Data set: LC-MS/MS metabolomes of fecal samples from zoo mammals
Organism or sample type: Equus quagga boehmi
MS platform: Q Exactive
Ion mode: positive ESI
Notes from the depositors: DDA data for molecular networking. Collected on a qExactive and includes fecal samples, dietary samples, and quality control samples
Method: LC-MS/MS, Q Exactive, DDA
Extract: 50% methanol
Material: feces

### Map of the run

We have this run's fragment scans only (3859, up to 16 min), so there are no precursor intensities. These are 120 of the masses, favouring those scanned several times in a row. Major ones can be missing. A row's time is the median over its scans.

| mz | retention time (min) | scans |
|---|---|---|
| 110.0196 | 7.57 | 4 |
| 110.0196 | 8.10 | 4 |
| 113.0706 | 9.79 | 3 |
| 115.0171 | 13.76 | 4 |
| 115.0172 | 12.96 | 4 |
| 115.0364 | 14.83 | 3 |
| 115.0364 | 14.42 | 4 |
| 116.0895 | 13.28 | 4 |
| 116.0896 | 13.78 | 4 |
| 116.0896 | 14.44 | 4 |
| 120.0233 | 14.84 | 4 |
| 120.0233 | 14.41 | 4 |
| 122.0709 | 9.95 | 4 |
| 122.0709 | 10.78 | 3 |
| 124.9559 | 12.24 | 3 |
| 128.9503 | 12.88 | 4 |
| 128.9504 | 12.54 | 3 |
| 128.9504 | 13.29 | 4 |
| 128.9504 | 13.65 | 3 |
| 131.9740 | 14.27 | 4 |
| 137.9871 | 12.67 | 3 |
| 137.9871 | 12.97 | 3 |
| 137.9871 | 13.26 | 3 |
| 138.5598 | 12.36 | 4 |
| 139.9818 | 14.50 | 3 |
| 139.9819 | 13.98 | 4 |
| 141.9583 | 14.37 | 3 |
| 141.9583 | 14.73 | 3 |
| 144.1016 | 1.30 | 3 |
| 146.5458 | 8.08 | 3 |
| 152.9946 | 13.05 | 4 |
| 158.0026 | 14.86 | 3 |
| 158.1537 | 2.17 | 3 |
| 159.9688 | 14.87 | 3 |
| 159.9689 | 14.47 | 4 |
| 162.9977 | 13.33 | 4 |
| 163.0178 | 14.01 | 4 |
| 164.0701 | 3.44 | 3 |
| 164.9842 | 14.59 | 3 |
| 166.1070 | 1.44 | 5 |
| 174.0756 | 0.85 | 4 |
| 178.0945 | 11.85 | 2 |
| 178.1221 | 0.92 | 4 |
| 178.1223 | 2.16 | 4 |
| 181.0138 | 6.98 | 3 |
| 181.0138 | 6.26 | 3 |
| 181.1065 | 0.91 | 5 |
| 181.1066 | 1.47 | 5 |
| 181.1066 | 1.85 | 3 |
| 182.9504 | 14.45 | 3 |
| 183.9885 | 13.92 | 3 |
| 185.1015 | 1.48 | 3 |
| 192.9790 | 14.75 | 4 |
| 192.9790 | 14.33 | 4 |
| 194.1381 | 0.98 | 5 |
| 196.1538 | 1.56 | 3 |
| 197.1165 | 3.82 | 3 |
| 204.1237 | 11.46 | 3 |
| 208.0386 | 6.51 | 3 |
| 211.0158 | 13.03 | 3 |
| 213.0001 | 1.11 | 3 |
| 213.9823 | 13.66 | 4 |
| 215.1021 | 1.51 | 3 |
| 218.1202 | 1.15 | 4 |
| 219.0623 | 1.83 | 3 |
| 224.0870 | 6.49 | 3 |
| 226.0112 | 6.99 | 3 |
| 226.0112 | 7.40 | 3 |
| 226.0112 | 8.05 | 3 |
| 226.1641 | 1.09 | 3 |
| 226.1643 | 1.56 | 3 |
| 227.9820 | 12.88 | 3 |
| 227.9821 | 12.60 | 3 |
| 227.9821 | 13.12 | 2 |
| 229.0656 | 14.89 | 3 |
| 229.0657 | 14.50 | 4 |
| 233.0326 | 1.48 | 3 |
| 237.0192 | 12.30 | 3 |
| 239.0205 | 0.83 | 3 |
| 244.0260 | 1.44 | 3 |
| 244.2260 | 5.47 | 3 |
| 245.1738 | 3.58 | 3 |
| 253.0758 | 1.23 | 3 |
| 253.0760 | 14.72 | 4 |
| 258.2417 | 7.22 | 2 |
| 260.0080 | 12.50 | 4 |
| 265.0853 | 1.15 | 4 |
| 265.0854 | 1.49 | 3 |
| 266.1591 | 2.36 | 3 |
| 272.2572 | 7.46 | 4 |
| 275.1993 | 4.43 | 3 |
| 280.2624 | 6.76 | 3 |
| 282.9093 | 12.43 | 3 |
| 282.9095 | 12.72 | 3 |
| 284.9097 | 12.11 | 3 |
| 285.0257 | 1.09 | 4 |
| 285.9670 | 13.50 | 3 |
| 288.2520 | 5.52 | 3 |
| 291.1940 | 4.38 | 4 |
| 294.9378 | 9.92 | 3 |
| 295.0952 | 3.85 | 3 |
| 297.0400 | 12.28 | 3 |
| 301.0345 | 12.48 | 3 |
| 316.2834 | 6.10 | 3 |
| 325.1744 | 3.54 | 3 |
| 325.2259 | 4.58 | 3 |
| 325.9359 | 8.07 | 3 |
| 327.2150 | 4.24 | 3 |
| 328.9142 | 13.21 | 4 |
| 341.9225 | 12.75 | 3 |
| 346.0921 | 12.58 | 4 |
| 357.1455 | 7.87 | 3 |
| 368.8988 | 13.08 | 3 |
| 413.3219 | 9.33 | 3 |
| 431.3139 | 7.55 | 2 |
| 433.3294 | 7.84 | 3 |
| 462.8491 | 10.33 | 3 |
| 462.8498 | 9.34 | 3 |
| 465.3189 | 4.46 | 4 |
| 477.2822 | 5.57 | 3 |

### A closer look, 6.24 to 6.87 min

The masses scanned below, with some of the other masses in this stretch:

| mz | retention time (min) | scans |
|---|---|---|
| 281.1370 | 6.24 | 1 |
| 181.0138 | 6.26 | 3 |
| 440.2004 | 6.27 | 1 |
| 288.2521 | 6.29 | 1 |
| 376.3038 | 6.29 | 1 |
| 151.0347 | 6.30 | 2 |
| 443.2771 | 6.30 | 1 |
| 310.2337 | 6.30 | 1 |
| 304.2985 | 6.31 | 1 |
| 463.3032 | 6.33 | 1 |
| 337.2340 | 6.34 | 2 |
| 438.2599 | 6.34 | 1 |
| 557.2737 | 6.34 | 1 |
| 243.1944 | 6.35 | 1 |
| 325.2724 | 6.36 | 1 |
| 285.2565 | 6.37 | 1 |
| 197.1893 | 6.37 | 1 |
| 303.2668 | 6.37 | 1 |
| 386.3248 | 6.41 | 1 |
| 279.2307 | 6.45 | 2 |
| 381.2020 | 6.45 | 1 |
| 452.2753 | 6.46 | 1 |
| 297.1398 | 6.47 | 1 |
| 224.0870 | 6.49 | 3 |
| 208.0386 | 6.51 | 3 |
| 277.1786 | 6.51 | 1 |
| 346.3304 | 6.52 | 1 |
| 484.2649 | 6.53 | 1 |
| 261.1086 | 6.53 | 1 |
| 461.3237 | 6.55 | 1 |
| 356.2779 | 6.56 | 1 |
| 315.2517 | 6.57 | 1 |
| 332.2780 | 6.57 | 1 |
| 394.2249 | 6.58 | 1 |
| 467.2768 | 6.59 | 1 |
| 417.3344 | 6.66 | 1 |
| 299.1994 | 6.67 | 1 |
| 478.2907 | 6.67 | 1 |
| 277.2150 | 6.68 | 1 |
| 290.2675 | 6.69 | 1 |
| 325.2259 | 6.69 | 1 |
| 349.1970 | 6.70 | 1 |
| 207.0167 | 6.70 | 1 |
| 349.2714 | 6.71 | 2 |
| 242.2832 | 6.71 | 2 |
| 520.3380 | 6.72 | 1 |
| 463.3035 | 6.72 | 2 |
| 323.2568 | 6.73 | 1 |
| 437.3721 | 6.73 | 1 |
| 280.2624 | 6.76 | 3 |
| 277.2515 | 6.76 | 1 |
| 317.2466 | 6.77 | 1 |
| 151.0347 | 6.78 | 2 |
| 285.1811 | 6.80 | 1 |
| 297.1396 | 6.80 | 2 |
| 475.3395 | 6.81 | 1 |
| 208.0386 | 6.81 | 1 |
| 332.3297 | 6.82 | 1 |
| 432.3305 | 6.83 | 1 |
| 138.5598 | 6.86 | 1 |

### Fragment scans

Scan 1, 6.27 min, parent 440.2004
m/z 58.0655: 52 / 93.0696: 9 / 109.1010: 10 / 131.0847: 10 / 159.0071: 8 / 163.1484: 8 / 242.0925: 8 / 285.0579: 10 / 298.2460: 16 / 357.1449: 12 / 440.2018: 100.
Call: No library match. Formula: undetermined. Small ions: 163.1484 C12H19+, 109.1010 C8H13+, 93.0696 C7H9+, 58.0655 C3H8N+.

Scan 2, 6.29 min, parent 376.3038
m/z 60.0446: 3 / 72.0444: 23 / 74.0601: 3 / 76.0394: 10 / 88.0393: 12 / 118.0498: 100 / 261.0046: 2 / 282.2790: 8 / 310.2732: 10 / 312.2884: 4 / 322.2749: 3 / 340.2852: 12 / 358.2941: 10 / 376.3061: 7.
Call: Ion formula C20H42NO5+; adduct and structure open. Class: Carboxylic acids and derivatives.
Peak assignments:
  72.0444: C3H6NO+
  76.0394: C2H6NO2+
  88.0393: C3H6NO2+
  118.0498: C4H8NO3+
  282.2790: C18H36NO+
  310.2732: C19H36NO2+
  312.2884: C19H38NO2+
  340.2852: C20H38NO3+
  358.2941: C20H40NO4+
  376.3061: precursor

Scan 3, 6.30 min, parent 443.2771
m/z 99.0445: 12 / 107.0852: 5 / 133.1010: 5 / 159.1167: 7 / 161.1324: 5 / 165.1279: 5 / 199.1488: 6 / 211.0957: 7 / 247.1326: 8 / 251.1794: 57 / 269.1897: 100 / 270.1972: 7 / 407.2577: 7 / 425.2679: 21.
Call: Ion formula C27H39O5+; adduct and structure open.
Peak assignments:
  99.0445: C5H7O2+
  107.0852: C8H11+
  133.1010: C10H13+
  159.1167: C12H15+
  161.1324: C12H17+
  165.1279: C11H17O+
  199.1488: C15H19+
  211.0957: C11H15O4+
  247.1326: C15H19O3+
  251.1794: C19H23+
  269.1897: C19H25O+
  407.2577: C27H35O3+
  425.2679: C27H37O4+

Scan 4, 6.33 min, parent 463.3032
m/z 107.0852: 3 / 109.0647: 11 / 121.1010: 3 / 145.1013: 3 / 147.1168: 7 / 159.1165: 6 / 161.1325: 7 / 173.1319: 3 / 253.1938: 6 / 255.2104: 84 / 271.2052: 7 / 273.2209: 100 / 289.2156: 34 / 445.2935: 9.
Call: Ion formula C27H43O6+; adduct and structure open.
Peak assignments:
  109.0647: C7H9O+
  147.1168: C11H15+
  159.1165: C12H15+
  161.1325: C12H17+
  255.2104: C19H27+
  271.2052: C19H27O+
  273.2209: C19H29O+
  289.2156: C19H29O2+
  445.2935: C27H41O5+

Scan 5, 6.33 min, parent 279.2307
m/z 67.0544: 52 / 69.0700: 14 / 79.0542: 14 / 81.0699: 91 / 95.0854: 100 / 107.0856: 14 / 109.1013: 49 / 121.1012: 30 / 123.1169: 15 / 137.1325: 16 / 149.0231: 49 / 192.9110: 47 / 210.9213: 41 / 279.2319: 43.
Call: Ion formula C18H31O2+; adduct and structure open. Class: Fatty Acyls.
Peak assignments:
  67.0544: C5H7+
  69.0700: C5H9+
  79.0542: C6H7+
  81.0699: C6H9+
  95.0854: C7H11+
  107.0856: C8H11+
  109.1013: C8H13+
  121.1012: C9H13+
  123.1169: C9H15+
  137.1325: C10H17+
  279.2319: precursor

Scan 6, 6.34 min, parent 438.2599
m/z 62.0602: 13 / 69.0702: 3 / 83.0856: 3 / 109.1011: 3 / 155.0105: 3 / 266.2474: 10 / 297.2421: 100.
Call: lysophosphatidylethanolamine; LPE 15:1; C20H40NO7P; [M+H]+.
Peak assignments:
  62.0602: C2H8NO+
  266.2474: C17H32NO+
  297.2421: C18H33O3+

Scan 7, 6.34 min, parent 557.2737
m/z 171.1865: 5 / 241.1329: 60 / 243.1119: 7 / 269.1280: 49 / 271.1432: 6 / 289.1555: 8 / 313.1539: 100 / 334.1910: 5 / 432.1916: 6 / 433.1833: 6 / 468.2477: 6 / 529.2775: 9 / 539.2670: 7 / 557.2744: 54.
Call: C32H37N4O5+; most likely C32H36N4O5 as [M+H]+. No structure assigned. Class: Tetrapyrroles and derivatives.
Peak assignments:
  171.1865: C10H23N2+
  241.1329: C15H17N2O+
  243.1119: C14H15N2O2+
  269.1280: C16H17N2O2+
  271.1432: C16H19N2O2+
  289.1555: C16H21N2O3+
  313.1539: C18H21N2O3+
  334.1910: C21H24N3O+
  432.1916: C25H26N3O4+
  468.2477: C26H34N3O5+
  539.2670: C32H35N4O4+
  557.2744: precursor

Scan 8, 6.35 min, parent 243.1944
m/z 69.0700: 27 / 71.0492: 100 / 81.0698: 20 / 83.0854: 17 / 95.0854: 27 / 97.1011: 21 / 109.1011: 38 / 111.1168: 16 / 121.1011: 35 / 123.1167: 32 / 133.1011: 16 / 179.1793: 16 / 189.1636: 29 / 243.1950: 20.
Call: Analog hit: FA 18:2;O | [M+H]+ | delta -54.0470 | -C4H6. (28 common, 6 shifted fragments) So [M+H]+ of C14H26O3. The scaffold is a hypothesis.
Peak assignments:
  69.0700: C5H9+
  71.0492: C4H7O+
  81.0698: C6H9+
  83.0854: C6H11+
  95.0854: C7H11+
  97.1011: C7H13+
  109.1011: C8H13+
  111.1168: C8H15+
  121.1011: C9H13+
  123.1167: C9H15+
  133.1011: C10H13+
  189.1636: C14H21+
  243.1950: precursor

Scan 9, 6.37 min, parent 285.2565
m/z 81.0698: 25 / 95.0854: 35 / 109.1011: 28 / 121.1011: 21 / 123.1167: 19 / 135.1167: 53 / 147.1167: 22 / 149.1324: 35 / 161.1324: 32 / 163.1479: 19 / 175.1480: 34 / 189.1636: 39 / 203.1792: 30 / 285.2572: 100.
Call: Ion formula C21H33+; adduct and structure open.
Peak assignments:
  81.0698: C6H9+
  95.0854: C7H11+
  109.1011: C8H13+
  121.1011: C9H13+
  123.1167: C9H15+
  135.1167: C10H15+
  147.1167: C11H15+
  149.1324: C11H17+
  161.1324: C12H17+
  163.1479: C12H19+
  175.1480: C13H19+
  189.1636: C14H21+
  203.1792: C15H23+
  285.2572: precursor

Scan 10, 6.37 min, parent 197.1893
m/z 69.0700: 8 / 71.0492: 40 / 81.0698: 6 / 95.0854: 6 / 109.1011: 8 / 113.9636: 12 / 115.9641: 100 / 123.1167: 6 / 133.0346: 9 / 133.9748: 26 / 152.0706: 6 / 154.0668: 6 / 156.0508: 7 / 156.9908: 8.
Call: C13H25O+; most likely C13H24O as [M+H]+. No structure assigned. Much of the strong signal is not assigned to this ion.

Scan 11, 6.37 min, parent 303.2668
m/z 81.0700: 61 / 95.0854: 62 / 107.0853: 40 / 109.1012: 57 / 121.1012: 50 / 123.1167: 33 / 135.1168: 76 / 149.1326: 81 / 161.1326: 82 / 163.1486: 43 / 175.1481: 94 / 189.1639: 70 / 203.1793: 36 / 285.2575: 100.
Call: Ion formula C21H35O+; adduct and structure open.
Peak assignments:
  81.0700: C6H9+
  95.0854: C7H11+
  107.0853: C8H11+
  109.1012: C8H13+
  121.1012: C9H13+
  123.1167: C9H15+
  135.1168: C10H15+
  149.1326: C11H17+
  161.1326: C12H17+
  163.1486: C12H19+
  175.1481: C13H19+
  189.1639: C14H21+
  203.1793: C15H23+
  285.2575: C21H33+
Possible structures (probability):
  pregnanediol, CC(O)C1CCC2C3CCC4CC(O)CCC4(C)C3CCC12C as [M+H-H2O]+ (0.11)
  5alpha-Pregnan-20-one, CC(=O)C1CCC2C3CCC4CCCCC4(C)C3CCC12C as [M+H]+ (0.08)
  CC12CCCCC1=CCC1C2CCC2(C)C(CCO)CCC12 as [M+H]+ (0.06)
  3beta-Hydroxypregn-5-ene, CCC1CCC2C3CC=C4CC(O)CCC4(C)C3CCC12C as [M+H]+ (0.04)
  other (0.71)

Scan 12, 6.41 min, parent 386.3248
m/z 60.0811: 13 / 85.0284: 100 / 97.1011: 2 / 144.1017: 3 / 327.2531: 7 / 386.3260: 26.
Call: acylcarnitine; CAR 15:0; C22H43NO4; [M+H]+.
Peak assignments:
  60.0811: C3H10N+
  85.0284: C4H5O2+
  327.2531: C19H35O4+
  386.3260: precursor

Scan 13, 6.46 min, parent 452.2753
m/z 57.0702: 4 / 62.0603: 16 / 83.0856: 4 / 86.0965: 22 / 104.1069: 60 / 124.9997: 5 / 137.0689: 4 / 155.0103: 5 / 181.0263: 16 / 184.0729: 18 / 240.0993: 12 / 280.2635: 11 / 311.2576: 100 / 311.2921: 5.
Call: Ion formula C21H43NO7P+; adduct and structure open. Class: Glycerophospholipids.
Peak assignments:
  62.0603: C2H8NO+
  86.0965: C5H12N+
  104.1069: C5H14NO+
  124.9997: C2H6O4P+
  155.0103: C3H8O5P+
  181.0263: C5H10O5P+
  184.0729: C5H15NO4P+
  240.0993: C8H19NO5P+
  280.2635: C18H34NO+
  311.2576: C19H35O3+

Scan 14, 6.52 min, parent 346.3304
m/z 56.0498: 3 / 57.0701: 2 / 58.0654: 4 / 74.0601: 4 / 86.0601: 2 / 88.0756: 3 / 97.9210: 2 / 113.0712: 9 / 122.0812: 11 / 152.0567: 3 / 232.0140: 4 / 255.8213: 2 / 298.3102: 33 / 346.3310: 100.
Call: Ion formula C20H44NO3+; adduct and structure open. Class: Organonitrogen compounds.
Peak assignments:
  56.0498: C3H6N+
  57.0701: C4H9+
  58.0654: C3H8N+
  74.0601: C3H8NO+
  86.0601: C4H8NO+
  88.0756: C4H10NO+
  122.0812: C4H12NO3+
  298.3102: C19H40NO+
  346.3310: precursor
Possible structures for C20H44NO3 [M]+ (probability):
  CCCCCCCCCCCCCCCC[N+](O)(CCO)CCO (in silico) (0.14)
  CCCCCCCCCCCCCCCC[N+](CO)(CO)CCO (in silico) (0.03)
  other (0.83)

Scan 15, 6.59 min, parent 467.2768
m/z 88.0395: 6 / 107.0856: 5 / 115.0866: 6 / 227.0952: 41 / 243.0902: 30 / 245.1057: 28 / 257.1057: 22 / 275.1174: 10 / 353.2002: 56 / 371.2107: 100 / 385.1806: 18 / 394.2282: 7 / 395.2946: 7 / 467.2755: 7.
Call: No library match. Formula: undetermined. Small ions: 115.0866 C5H11N2O+, 107.0856 C8H11+, 88.0395 C3H6NO2+.

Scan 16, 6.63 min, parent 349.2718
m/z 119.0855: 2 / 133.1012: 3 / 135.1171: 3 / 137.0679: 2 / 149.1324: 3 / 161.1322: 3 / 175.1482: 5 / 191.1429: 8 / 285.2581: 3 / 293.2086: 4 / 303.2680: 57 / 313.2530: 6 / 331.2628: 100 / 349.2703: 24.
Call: C22H37O3+; most likely C22H36O3 as [M+H]+. No structure assigned.
Peak assignments:
  175.1482: C13H19+
  191.1429: C13H19O+
  303.2680: C21H35O+
  313.2530: C22H33O+
  331.2628: C22H35O2+
  349.2703: precursor
Possible structures for C22H36O3 [M+H]+ (probability):
  12,15-Epoxy-13,14-dimethyleicosa-10,12,14-trienoic acid, CCCCCc1oc(C=CCCCCCCCCC(=O)O)c(C)c1C (0.16)
  10-(4-octylfuran-3-yl)dec-8-enoic acid, CCCCCCCCc1cocc1CC=CCCCCCCC(=O)O (0.05)
  CC=CCCCC=CC1CCC(=O)C1CCCCCC(C)(C)C(=O)O (0.05)
  20-(oxiren-2-yl)icosa-17,19-dienoic acid, O=C(O)CCCCCCCCCCCCCCCC=CC=CC1=CO1 (0.04)
  CCCCCC=CCC=CC=C(O)C1CC1CCCCCCC(=O)O (0.04)
  other (0.66)

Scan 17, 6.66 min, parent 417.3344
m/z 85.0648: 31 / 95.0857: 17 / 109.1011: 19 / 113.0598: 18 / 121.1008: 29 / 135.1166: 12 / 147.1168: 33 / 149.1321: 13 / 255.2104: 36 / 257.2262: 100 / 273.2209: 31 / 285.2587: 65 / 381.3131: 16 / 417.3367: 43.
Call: Ion formula C27H45O3+; adduct and structure open.
Peak assignments:
  85.0648: C5H9O+
  95.0857: C7H11+
  109.1011: C8H13+
  113.0598: C6H9O2+
  121.1008: C9H13+
  135.1166: C10H15+
  147.1168: C11H15+
  149.1321: C11H17+
  255.2104: C19H27+
  257.2262: C19H29+
  273.2209: C19H29O+
  285.2587: C21H33+
  417.3367: precursor

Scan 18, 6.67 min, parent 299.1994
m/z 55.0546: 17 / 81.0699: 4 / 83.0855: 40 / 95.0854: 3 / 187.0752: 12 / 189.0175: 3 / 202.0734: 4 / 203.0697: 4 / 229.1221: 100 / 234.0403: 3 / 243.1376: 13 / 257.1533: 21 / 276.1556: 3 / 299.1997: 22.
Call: C20H27O2+; most likely C20H26O2 as [M+H]+. No structure assigned.
Peak assignments:
  55.0546: C4H7+
  83.0855: C6H11+
  187.0752: C12H11O2+
  229.1221: C15H17O2+
  243.1376: C16H19O2+
  257.1533: C17H21O2+
  299.1997: precursor
Possible structures for C20H26O2 [M+H]+ (probability):
  CC(C)=CCCc1c(C)ccc2cc(C(C)C)c(O)c(O)c12 (0.21)
  Cc1ccc2cc(C(C)C)c(O)c3c2c1CCCC(C)(C)O3 (0.18)
  Cc1c2c(cc3cc(C(C)C)c(O)c(O)c13)C(C)(C)CCC2 (0.07)
  CC(C)c1cc2c(c3c1OCO3)C1(C)CCCC(C)(C)C1=C2 (0.05)
  CC(C)c1c(O)ccc2c1C(=O)C=C1C(C)(C)CCCC12C (0.04)
  other (0.45)

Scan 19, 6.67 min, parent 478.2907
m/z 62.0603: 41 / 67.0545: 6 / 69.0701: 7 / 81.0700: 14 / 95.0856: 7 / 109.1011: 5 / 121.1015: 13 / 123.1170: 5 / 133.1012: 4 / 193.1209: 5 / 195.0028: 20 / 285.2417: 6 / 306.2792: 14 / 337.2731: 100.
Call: Lipid: LPE 18:2 (C23H44NO7P, [M+H]+).
Peak assignments:
  62.0603: C2H8NO+
  67.0545: C5H7+
  69.0701: C5H9+
  81.0700: C6H9+
  95.0856: C7H11+
  109.1011: C8H13+
  121.1015: C9H13+
  123.1170: C9H15+
  133.1012: C10H13+
  285.2417: C17H33O3+
  306.2792: C20H36NO+
  337.2731: C21H37O3+

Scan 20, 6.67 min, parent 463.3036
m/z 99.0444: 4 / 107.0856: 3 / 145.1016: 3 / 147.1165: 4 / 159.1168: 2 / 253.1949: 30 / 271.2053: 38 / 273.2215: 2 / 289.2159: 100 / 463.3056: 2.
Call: Ion formula C27H43O6+; adduct and structure open.
Peak assignments:
  253.1949: C19H25+
  271.2053: C19H27O+
  289.2159: C19H29O2+
  463.3056: precursor

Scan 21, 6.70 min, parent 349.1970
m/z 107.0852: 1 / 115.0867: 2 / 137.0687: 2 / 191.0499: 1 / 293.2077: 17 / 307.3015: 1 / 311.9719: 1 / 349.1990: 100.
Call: Best ion formula, uncertain: C18H30NaO5+. This ion alone may not settle the call.
Peak assignments:
  107.0852: C8H11+
  293.2077: C16H30NaO3+
  349.1990: precursor

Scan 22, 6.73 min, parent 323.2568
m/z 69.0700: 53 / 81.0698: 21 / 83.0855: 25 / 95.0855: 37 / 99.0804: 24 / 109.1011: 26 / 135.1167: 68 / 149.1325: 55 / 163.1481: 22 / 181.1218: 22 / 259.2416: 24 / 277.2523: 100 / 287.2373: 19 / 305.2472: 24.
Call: C20H35O3+; most likely C20H34O3 as [M+H]+. No structure assigned. Class: Prenol lipids.
Peak assignments:
  69.0700: C5H9+
  81.0698: C6H9+
  83.0855: C6H11+
  95.0855: C7H11+
  99.0804: C6H11O+
  109.1011: C8H13+
  135.1167: C10H15+
  149.1325: C11H17+
  163.1481: C12H19+
  181.1218: C11H17O2+
  259.2416: C19H31+
  277.2523: C19H33O+
  287.2373: C20H31O+
  305.2472: C20H33O2+
Possible structures for C20H34O3 [M+H]+ (probability):
  Imbricatolic Acid, C=C1CCC2C(C)(C(=O)O)CCCC2(C)C1CCC(C)CCO (0.13)
  other (0.87)

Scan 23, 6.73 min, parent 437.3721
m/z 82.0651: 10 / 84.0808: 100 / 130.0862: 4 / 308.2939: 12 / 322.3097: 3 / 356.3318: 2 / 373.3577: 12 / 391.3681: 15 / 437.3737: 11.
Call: C26H49N2O3+; most likely C26H48N2O3 as [M+H]+. No structure assigned. Class: Carboxylic acids and derivatives.
Peak assignments:
  82.0651: C5H8N+
  84.0808: C5H10N+
  130.0862: C6H12NO2+
  308.2939: C20H38NO+
  373.3577: C25H45N2+
  391.3681: C25H47N2O+
  437.3737: precursor

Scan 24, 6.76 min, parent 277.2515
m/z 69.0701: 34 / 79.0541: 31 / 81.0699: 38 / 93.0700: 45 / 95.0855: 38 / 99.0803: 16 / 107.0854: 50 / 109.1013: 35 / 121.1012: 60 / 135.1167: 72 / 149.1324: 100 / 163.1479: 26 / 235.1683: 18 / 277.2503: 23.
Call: Ion formula C19H33O+; adduct and structure open.
Peak assignments:
  69.0701: C5H9+
  79.0541: C6H7+
  81.0699: C6H9+
  93.0700: C7H9+
  95.0855: C7H11+
  99.0803: C6H11O+
  107.0854: C8H11+
  109.1013: C8H13+
  121.1012: C9H13+
  135.1167: C10H15+
  149.1324: C11H17+
  163.1479: C12H19+
  277.2503: precursor
Possible structures (probability):
  CCCCCC(O)C=CC=CCCCCCCCC(C)=O as [M+H-H2O]+ (in silico) (0.12)
  5alpha-Androstan-3beta-ol, CC12CCCC1C1CCC3CC(O)CCC3(C)C1CC2 as [M+H]+ (0.03)
  other (0.85)

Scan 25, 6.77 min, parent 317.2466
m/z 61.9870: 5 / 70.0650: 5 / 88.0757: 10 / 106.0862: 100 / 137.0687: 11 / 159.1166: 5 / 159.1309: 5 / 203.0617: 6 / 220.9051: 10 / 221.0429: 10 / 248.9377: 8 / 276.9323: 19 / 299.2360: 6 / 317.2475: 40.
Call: Ion formula C21H33O2+; adduct and structure open. A better scan would help confirm this. Much of the strong signal is not assigned to this ion.

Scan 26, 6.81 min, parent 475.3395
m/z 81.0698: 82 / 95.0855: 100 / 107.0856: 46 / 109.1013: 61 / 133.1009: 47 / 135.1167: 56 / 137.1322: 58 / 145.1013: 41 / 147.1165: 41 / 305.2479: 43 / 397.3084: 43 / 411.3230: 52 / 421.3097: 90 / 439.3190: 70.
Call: Ion formula C29H47O5+; adduct and structure open.
Peak assignments:
  81.0698: C6H9+
  95.0855: C7H11+
  107.0856: C8H11+
  109.1013: C8H13+
  133.1009: C10H13+
  135.1167: C10H15+
  137.1322: C10H17+
  145.1013: C11H13+
  147.1165: C11H15+
  305.2479: C20H33O2+
  397.3084: C27H41O2+
  421.3097: C29H41O2+
  439.3190: C29H43O3+

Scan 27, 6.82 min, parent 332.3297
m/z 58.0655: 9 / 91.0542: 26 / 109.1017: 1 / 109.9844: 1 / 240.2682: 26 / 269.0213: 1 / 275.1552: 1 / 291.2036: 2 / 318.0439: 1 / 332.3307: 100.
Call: Ion formula C23H42N+; adduct and structure open. Class: Benzene and substituted derivatives.
Peak assignments:
  58.0655: C3H8N+
  91.0542: C7H7+
  109.1017: C8H13+
  240.2682: C16H34N+
  332.3307: precursor

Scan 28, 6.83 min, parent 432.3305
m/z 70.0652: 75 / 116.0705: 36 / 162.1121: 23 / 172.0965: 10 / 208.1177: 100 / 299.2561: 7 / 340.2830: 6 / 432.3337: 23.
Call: Best ion formula, uncertain: C23H46NO6+.
Peak assignments:
  70.0652: C4H8N+
  116.0705: C5H10NO2+
  162.1121: C7H16NO3+
  172.0965: C8H14NO3+
  208.1177: C8H18NO5+
  432.3337: precursor

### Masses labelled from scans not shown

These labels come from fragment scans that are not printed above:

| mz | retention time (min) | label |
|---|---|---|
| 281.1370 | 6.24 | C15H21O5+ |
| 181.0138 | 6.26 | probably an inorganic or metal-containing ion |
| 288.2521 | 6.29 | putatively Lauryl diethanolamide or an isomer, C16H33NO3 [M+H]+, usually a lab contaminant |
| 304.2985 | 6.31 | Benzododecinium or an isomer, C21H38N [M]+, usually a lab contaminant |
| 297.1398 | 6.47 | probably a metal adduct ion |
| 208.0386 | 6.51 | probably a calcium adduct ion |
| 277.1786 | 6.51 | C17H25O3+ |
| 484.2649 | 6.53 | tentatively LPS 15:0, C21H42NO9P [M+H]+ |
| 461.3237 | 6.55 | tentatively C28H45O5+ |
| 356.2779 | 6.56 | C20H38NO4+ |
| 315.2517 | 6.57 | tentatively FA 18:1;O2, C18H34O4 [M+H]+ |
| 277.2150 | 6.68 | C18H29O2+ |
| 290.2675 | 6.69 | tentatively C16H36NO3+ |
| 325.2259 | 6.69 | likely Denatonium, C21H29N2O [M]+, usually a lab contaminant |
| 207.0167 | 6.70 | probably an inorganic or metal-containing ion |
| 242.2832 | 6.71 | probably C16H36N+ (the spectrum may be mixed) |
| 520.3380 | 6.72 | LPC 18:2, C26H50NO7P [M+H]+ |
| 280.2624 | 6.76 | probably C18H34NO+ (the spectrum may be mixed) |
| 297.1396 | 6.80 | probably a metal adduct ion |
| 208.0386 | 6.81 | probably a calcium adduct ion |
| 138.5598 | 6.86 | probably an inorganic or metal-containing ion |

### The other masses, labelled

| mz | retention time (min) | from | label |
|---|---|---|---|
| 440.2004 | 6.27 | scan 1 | unlabelled |
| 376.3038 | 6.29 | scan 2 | C20H42NO5+ |
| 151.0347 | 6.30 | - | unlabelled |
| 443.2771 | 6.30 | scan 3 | C27H39O5+ |
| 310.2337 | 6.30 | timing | probably [M+Na]+ of the molecule that gives 288.2521 (putatively Lauryl diethanolamide or an isomer), usually a lab contaminant |
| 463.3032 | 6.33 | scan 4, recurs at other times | C27H43O6+ (perhaps background, or a peak's tail) |
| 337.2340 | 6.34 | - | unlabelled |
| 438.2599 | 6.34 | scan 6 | LPE 15:1, C20H40NO7P [M+H]+ |
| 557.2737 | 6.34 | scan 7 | probably C32H36N4O5 [M+H]+ |
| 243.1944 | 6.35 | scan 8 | probably C14H26O3 [M+H]+ |
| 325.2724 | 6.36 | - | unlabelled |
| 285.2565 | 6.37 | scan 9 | C21H33+ |
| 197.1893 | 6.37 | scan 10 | probably C13H24O [M+H]+ (the spectrum may be mixed) |
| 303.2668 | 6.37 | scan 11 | C21H35O+ |
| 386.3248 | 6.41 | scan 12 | CAR 15:0, C22H43NO4 [M+H]+ |
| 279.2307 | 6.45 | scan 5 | C18H31O2+ |
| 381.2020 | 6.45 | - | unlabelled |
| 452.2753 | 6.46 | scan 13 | C21H43NO7P+ |
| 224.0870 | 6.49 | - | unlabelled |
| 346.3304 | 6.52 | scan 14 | C20H44NO3+ |
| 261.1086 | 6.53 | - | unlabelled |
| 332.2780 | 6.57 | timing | probably [M+NH4]+ of the molecule that gives 315.2517 (tentatively FA 18:1;O2) |
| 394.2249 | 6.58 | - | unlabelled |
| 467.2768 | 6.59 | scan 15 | unlabelled |
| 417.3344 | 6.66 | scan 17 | C27H45O3+ |
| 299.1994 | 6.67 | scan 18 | probably C20H26O2 [M+H]+ |
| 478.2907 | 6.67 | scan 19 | LPE 18:2, C23H44NO7P [M+H]+ |
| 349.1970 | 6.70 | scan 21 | tentatively C18H30NaO5+ |
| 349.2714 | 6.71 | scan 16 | probably C22H36O3 [M+H]+ |
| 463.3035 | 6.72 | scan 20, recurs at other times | C27H43O6+ (perhaps background, or a peak's tail) |
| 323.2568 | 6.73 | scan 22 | probably C20H34O3 [M+H]+ |
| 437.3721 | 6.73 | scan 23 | probably C26H48N2O3 [M+H]+ |
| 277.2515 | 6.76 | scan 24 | C19H33O+ |
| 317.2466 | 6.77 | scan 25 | probably C21H33O2+ (the spectrum may be mixed) |
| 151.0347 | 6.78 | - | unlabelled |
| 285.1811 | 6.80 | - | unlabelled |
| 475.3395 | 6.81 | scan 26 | C29H47O5+ |
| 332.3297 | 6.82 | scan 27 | C23H42N+ |
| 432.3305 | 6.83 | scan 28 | tentatively C23H46NO6+ |

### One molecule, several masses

- At 6.29 min, 2 masses probably come from one molecule, putatively Lauryl diethanolamide or an isomer (C16H33NO3), usually a lab contaminant: 288.2521 [M+H]+ and 310.2337 [M+Na]+.
- At 6.57 min, 2 masses probably come from one molecule, tentatively FA 18:1;O2 (C18H34O4): 315.2517 [M+H]+ and 332.2780 [M+NH4]+.